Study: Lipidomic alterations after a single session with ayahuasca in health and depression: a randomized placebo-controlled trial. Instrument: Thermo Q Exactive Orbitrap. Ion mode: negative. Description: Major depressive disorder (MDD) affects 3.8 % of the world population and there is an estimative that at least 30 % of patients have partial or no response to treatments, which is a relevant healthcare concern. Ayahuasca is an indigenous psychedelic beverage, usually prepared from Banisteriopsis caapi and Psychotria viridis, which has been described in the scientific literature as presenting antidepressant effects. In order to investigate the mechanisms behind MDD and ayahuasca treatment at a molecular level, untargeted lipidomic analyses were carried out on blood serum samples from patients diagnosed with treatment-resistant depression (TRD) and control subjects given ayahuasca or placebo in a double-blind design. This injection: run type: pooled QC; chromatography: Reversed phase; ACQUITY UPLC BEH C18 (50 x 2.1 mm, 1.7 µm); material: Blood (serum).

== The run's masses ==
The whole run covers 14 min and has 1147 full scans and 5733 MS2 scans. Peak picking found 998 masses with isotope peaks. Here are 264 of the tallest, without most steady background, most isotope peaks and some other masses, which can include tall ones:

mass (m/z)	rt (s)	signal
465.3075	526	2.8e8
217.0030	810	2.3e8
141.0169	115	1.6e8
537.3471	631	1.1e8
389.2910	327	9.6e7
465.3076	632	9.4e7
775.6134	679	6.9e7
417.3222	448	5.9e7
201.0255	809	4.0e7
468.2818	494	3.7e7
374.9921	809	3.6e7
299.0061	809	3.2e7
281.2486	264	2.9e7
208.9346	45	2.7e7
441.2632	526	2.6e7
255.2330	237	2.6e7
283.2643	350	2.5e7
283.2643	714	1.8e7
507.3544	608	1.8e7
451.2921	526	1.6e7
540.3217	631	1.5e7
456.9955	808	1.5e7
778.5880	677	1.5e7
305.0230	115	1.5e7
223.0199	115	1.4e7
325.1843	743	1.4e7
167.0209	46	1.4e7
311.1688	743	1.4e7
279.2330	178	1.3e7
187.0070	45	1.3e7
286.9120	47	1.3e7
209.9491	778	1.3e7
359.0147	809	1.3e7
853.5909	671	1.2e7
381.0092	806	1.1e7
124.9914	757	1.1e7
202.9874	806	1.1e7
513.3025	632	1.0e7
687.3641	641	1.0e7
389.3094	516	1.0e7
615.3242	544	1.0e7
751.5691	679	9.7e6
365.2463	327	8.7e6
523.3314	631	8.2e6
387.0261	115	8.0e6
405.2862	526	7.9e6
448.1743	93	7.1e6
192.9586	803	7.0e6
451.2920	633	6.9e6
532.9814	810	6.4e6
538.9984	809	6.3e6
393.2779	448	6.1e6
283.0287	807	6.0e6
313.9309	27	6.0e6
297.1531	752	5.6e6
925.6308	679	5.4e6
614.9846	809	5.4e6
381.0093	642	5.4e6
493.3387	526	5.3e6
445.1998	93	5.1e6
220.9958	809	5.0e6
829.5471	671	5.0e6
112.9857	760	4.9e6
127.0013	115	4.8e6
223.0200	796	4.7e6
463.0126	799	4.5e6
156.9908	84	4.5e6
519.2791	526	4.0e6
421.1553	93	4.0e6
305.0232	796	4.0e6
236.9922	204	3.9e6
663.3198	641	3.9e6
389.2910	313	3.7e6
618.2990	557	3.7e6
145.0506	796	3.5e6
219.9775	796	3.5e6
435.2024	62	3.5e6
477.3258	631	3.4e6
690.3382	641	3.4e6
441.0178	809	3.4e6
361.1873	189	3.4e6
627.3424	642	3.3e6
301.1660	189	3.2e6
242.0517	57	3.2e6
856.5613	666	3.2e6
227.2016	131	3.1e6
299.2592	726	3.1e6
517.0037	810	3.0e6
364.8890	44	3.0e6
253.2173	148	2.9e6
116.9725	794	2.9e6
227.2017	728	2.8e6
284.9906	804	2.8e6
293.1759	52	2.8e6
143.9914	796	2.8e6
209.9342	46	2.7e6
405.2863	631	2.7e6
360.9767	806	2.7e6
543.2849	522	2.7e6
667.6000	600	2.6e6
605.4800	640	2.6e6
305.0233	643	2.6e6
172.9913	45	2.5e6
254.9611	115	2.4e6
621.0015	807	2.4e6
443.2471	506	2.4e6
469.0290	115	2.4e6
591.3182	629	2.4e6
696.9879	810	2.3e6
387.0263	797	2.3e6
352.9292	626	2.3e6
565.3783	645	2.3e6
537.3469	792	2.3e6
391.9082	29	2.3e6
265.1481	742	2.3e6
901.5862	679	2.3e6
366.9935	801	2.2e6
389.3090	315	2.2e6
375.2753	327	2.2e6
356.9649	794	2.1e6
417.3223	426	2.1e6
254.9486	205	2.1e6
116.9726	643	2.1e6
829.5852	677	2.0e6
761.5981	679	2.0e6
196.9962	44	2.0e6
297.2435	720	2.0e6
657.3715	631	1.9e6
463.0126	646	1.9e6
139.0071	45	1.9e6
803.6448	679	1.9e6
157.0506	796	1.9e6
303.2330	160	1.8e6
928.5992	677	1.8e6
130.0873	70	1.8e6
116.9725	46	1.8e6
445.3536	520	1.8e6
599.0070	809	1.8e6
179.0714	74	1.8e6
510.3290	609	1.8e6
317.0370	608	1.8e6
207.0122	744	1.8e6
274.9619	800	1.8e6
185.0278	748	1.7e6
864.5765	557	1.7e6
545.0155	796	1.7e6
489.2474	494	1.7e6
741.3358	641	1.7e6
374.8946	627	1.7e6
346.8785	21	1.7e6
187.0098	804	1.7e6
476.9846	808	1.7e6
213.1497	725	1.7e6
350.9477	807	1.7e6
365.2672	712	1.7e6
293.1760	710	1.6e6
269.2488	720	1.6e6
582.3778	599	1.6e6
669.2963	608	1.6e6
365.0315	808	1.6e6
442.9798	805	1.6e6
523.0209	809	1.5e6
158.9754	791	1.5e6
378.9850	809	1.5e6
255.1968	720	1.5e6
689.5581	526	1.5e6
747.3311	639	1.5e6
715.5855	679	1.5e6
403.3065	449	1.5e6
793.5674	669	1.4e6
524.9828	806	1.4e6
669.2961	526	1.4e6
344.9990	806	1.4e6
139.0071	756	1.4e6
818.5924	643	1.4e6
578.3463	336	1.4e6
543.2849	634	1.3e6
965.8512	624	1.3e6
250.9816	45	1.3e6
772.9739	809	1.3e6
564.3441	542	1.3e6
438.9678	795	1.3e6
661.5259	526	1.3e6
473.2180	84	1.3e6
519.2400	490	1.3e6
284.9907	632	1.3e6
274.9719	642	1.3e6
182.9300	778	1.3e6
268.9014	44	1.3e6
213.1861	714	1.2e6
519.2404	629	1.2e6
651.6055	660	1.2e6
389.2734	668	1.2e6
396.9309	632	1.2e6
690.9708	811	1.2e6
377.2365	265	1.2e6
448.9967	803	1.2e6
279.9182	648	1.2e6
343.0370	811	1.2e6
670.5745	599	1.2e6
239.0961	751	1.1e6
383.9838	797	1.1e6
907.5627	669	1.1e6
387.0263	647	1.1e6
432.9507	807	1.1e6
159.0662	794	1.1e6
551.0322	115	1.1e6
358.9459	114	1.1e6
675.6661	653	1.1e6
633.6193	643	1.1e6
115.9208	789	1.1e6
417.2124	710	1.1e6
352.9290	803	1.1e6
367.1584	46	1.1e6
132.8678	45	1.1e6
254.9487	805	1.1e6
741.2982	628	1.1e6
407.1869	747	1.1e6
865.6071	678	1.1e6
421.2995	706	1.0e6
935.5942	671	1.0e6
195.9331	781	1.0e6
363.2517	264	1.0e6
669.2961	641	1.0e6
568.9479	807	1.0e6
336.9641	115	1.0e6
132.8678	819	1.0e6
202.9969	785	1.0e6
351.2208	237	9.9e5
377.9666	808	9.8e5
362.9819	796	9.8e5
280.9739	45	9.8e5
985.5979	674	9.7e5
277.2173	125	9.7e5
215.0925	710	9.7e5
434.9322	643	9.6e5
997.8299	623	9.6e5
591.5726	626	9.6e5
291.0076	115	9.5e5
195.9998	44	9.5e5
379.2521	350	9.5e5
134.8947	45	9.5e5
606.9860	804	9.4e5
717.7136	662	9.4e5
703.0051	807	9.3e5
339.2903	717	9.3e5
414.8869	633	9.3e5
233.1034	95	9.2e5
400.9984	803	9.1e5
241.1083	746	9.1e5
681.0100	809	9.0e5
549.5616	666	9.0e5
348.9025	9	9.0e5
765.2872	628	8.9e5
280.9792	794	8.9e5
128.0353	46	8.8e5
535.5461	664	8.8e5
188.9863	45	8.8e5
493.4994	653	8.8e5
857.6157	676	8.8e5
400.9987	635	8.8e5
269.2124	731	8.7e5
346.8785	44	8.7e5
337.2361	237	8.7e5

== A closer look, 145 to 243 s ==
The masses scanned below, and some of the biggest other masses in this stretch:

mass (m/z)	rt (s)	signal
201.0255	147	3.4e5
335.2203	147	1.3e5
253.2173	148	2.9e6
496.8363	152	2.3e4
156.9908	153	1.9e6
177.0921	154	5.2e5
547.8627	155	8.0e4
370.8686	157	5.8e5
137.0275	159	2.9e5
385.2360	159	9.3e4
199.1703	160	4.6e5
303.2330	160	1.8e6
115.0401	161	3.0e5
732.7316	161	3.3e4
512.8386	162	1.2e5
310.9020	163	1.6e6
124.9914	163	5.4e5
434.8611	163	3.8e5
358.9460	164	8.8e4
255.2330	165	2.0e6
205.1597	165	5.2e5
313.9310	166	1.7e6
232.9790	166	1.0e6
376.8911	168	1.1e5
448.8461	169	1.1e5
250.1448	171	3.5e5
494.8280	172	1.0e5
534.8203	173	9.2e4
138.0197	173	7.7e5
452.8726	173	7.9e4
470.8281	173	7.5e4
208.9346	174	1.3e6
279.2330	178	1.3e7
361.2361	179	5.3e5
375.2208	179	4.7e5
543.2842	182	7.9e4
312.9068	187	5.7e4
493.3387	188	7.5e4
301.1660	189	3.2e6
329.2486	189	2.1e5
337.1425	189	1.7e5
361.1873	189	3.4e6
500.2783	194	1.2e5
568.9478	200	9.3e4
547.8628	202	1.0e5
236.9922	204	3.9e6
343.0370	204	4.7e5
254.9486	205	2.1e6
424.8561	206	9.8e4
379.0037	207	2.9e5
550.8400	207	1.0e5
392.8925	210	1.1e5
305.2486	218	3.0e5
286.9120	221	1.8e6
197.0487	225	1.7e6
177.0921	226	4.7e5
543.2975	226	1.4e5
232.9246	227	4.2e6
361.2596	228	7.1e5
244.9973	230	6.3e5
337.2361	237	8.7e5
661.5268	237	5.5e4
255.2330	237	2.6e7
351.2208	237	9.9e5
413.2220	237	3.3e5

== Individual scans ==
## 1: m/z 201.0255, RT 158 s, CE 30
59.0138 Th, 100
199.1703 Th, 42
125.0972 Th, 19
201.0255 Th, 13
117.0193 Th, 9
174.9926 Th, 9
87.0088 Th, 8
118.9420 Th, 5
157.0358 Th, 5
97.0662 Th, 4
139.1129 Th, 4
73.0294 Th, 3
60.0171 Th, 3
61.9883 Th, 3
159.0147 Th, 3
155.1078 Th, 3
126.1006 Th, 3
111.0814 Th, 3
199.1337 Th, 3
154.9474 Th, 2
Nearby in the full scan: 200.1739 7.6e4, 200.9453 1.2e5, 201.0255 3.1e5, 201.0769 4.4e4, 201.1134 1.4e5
Unassigned. The spectrum may be mixed.

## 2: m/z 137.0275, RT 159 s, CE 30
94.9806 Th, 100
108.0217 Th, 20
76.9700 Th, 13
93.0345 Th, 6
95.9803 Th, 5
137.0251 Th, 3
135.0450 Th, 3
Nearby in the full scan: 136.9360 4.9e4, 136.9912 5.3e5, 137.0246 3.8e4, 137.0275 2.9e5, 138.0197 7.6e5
Ranked ion formulas (unconfirmed): C4H9O3S-, score 0.42. Neutral losses: C3H6 to 94.9806. The spectrum may be mixed.

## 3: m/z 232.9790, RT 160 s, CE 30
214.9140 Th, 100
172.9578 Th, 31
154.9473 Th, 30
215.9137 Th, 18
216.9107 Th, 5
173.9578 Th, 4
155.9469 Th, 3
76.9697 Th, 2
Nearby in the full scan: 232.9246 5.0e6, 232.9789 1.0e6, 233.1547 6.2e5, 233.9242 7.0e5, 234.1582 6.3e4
Reads as inorganic or metal-containing ion. Confidence 0.80. The spectrum may be mixed.

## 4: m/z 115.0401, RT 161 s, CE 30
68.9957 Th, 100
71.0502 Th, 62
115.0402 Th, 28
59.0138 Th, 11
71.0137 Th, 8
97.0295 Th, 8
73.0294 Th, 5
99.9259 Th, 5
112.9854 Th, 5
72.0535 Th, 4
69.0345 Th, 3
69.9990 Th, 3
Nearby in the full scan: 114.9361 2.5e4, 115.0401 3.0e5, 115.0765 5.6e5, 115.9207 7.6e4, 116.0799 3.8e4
C5H7O3-; most likely C5H8O3 as [M-H]-. No structure assigned. The spectrum may be mixed.

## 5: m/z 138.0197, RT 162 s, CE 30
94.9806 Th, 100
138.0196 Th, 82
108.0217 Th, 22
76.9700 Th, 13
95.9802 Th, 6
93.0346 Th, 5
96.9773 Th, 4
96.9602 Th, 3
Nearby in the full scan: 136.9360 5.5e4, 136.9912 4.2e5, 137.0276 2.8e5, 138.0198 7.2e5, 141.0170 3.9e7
The ion is C6H4NO3-. Some main peaks are unassigned, so the spectrum may be mixed.

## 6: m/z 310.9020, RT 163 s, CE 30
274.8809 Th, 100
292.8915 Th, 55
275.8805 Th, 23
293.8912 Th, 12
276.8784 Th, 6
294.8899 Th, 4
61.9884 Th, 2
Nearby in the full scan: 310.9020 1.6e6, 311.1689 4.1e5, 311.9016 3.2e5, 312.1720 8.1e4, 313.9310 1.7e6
Reads as inorganic or metal-containing ion. Confidence 0.80.

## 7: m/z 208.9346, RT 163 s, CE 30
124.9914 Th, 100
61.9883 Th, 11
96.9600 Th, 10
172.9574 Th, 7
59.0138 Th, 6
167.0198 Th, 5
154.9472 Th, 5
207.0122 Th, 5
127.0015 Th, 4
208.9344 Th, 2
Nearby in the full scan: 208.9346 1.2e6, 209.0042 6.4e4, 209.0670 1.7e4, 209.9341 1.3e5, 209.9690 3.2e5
Ranked ion formulas (unconfirmed): C5H3Cl2N2OS-, score 0.15.

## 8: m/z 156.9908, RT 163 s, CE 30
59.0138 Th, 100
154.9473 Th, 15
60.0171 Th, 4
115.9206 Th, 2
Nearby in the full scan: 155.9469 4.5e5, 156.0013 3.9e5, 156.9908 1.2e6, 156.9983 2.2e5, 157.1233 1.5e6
Neutral losses: H3PO4 to 59.0138. By mass alone: 59.0138 C2H3O2-. The spectrum may be mixed.

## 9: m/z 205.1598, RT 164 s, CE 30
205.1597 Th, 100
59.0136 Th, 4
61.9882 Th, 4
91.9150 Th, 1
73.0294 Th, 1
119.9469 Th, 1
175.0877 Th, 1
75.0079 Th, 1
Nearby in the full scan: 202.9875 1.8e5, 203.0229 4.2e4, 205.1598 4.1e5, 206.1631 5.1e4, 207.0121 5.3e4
Best ion formula, uncertain: C14H21O-. This scan alone may not settle the call.

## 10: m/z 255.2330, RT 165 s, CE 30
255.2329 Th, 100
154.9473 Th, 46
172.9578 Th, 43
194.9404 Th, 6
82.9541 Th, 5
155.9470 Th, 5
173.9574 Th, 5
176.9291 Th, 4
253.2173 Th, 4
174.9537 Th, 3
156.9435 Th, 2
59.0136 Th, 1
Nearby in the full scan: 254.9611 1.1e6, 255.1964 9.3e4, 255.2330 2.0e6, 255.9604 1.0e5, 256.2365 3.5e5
The ion is C16H31O2-.

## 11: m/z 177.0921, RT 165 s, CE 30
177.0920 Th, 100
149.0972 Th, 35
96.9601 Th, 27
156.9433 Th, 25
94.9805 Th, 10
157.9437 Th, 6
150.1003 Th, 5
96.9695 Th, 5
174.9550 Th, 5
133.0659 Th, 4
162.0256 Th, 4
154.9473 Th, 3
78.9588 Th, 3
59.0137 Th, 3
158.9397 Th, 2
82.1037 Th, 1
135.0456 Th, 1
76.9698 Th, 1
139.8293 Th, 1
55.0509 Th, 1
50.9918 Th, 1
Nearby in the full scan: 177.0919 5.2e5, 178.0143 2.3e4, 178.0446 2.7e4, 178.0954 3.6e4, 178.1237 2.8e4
C11H13O2-; most likely C11H14O2 as [M-H]-. No structure assigned.

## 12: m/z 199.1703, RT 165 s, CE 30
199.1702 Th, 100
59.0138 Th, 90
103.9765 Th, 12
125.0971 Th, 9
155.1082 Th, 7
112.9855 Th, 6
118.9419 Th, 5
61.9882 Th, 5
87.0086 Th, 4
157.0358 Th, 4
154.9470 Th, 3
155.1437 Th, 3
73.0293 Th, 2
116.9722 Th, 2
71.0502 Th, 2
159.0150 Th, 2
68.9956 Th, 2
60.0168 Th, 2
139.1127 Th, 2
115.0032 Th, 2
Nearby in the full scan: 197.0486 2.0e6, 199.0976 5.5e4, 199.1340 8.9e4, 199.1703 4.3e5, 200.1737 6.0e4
C12H23O2-; most likely C12H24O2 as [M-H]-. No structure assigned. Confidence 0.73.
Peak assignments: m/z 59.0138 C2H3O2-; m/z 125.0971 C8H13O-; m/z 155.1082 C9H15O2-; m/z 199.1702 precursor

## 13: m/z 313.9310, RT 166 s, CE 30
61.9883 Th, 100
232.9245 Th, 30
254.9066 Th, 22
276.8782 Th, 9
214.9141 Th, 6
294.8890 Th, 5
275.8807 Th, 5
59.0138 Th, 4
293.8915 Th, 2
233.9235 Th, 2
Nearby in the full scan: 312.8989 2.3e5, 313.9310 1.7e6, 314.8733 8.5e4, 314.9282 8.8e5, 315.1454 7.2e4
Probably not a sample metabolite as such: salt cluster ion, C2H8NO8SNa3K-. Confidence 0.96.

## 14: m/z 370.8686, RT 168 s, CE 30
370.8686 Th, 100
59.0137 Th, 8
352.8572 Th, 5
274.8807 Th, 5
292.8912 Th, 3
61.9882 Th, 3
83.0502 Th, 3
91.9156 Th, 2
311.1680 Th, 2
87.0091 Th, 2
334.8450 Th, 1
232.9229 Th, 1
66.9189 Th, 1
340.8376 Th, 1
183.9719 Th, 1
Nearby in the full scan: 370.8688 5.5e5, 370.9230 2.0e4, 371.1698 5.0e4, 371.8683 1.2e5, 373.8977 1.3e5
Probably not a sample metabolite as such: salt cluster ion, C2H4N2O10Cl2Na2K-. Confidence 0.87.

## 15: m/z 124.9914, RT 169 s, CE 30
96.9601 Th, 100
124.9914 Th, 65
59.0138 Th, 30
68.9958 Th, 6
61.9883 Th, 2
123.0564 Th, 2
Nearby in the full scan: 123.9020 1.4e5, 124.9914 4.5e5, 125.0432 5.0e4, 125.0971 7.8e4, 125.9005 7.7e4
[M-H]- of C2H6O4S, probably Ethyl sulfate, CCOS(=O)(=O)O. Confidence 0.88.
Structure candidates for C2H6O4S [M-H]-, most likely first: Ethyl sulfate, CCOS(=O)(=O)O, p=0.88; none of these, p=0.12
Peak assignments: m/z 59.0138 C2H3O2-; m/z 96.9601 HO4S- hydrogen sulfate; m/z 124.9914 precursor

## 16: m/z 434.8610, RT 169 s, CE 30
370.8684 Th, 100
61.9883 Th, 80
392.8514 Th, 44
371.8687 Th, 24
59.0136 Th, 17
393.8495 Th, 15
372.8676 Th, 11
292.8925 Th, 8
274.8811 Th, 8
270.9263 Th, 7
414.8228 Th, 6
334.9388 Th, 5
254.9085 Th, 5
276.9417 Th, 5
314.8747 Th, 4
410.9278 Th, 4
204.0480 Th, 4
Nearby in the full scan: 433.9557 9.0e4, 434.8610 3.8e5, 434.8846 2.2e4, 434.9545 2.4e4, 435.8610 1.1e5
Reads as inorganic or metal-containing ion. Confidence 0.80.

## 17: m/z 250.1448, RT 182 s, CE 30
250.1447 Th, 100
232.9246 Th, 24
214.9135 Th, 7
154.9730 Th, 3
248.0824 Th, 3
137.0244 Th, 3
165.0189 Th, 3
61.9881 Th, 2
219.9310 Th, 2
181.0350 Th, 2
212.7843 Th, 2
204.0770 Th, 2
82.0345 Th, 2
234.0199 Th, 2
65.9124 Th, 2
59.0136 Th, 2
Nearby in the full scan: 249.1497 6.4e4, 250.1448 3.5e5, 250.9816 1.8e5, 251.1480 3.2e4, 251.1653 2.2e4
By mass alone: 59.0136 C2H3O2-.

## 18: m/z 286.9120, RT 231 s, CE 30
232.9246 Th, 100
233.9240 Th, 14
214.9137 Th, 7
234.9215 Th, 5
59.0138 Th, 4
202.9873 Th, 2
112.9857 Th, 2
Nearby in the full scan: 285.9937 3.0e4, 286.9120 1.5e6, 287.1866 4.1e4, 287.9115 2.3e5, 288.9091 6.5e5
Reads as inorganic or metal-containing ion. Confidence 0.80.

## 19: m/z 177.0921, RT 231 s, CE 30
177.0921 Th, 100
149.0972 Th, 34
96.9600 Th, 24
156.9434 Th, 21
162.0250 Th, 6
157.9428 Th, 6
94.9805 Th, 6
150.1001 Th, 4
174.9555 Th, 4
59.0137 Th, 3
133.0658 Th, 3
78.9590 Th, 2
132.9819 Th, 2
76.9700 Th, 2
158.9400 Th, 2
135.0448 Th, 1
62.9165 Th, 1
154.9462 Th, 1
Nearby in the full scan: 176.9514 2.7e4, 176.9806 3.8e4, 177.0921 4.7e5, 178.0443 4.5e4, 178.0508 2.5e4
C11H13O2-; most likely C11H14O2 as [M-H]-. No structure assigned.

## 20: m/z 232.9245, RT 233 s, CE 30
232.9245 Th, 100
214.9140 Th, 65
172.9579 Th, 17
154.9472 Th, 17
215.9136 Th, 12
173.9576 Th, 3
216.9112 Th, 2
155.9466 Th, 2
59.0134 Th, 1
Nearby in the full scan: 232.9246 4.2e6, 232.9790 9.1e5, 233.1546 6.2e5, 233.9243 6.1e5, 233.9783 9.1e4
Reads as inorganic or metal-containing ion. Confidence 0.80.

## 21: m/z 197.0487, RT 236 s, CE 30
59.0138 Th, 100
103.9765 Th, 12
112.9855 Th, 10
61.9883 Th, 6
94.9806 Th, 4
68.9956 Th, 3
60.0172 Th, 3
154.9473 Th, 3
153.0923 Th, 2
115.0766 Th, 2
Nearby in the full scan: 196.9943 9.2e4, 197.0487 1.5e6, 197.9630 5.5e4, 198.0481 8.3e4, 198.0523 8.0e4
Ranked ion formulas (unconfirmed): C6H13O5S-, score 0.78. The first would be C6H14O5S as [M-H]-. By mass alone: 59.0138 C2H3O2-.

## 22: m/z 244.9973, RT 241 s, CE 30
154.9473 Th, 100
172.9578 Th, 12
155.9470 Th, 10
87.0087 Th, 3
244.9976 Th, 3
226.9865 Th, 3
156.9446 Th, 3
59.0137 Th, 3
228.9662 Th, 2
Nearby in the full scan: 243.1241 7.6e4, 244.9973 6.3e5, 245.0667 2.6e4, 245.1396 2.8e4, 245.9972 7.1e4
Reads as inorganic or metal-containing ion. Confidence 0.80.

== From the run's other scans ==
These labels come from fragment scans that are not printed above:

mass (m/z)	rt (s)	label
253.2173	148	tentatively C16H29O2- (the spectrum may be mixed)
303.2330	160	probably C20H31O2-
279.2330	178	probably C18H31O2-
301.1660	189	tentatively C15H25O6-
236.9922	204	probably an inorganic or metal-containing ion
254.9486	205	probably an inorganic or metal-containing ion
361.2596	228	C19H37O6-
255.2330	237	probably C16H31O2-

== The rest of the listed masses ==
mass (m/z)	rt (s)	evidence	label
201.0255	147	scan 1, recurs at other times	unlabelled (perhaps background, or a peak's tail)
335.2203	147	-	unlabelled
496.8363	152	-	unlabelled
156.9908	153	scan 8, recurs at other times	unlabelled (perhaps background, or a peak's tail)
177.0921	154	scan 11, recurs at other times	probably C11H14O2 [M-H]- (perhaps background, or a peak's tail)
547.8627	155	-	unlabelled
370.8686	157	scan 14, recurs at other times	probably a salt cluster ion (perhaps background, or a peak's tail)
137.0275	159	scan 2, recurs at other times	unlabelled (perhaps background, or a peak's tail)
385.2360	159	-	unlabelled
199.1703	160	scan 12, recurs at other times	probably C12H24O2 [M-H]- (perhaps background, or a peak's tail)
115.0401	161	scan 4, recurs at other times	probably C5H8O3 [M-H]- (the spectrum may be mixed) (perhaps background, or a peak's tail)
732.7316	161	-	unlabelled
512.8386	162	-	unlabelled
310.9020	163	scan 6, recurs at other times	probably an inorganic or metal-containing ion (perhaps background, or a peak's tail)
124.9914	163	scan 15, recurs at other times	likely Ethyl sulfate, C2H6O4S [M-H]- (perhaps background, or a peak's tail)
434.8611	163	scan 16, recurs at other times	probably an inorganic or metal-containing ion (perhaps background, or a peak's tail)
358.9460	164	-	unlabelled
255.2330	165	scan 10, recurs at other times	probably C16H31O2- (perhaps background, or a peak's tail)
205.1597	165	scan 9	tentatively C14H21O-
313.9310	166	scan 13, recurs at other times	probably a salt cluster ion (perhaps background, or a peak's tail)
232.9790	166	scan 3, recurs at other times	probably an inorganic or metal-containing ion (perhaps background, or a peak's tail)
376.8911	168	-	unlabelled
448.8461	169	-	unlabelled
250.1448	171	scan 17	unlabelled
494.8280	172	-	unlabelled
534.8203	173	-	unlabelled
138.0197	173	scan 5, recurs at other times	probably C6H4NO3- (the spectrum may be mixed) (perhaps background, or a peak's tail)
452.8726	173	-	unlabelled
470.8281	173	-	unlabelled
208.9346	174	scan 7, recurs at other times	unlabelled (perhaps background, or a peak's tail)
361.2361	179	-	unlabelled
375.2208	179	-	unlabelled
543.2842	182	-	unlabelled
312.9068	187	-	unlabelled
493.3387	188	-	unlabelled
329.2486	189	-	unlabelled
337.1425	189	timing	probably [M+Cl]- of the molecule that gives 301.1660 (tentatively C15H26O6)
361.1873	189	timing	probably [M+CH3COO]- of the molecule that gives 301.1660 (tentatively C15H26O6)
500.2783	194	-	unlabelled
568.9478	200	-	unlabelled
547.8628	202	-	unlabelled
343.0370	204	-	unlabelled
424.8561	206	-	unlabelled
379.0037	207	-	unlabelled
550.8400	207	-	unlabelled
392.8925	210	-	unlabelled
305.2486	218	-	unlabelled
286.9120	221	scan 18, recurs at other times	probably an inorganic or metal-containing ion (perhaps background, or a peak's tail)
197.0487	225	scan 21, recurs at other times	unlabelled (perhaps background, or a peak's tail)
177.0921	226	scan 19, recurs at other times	probably C11H14O2 [M-H]- (perhaps background, or a peak's tail)
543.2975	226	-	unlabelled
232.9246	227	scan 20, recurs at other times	probably an inorganic or metal-containing ion (perhaps background, or a peak's tail)
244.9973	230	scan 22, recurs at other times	probably an inorganic or metal-containing ion (perhaps background, or a peak's tail)
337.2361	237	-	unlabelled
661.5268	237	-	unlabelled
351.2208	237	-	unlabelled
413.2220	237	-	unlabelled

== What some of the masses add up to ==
- At 189 s, 3 masses probably come from one molecule, C15H26O6: 301.1660 [M-H]-, 361.1873 [M+CH3COO]- and 337.1425 [M+Cl]-.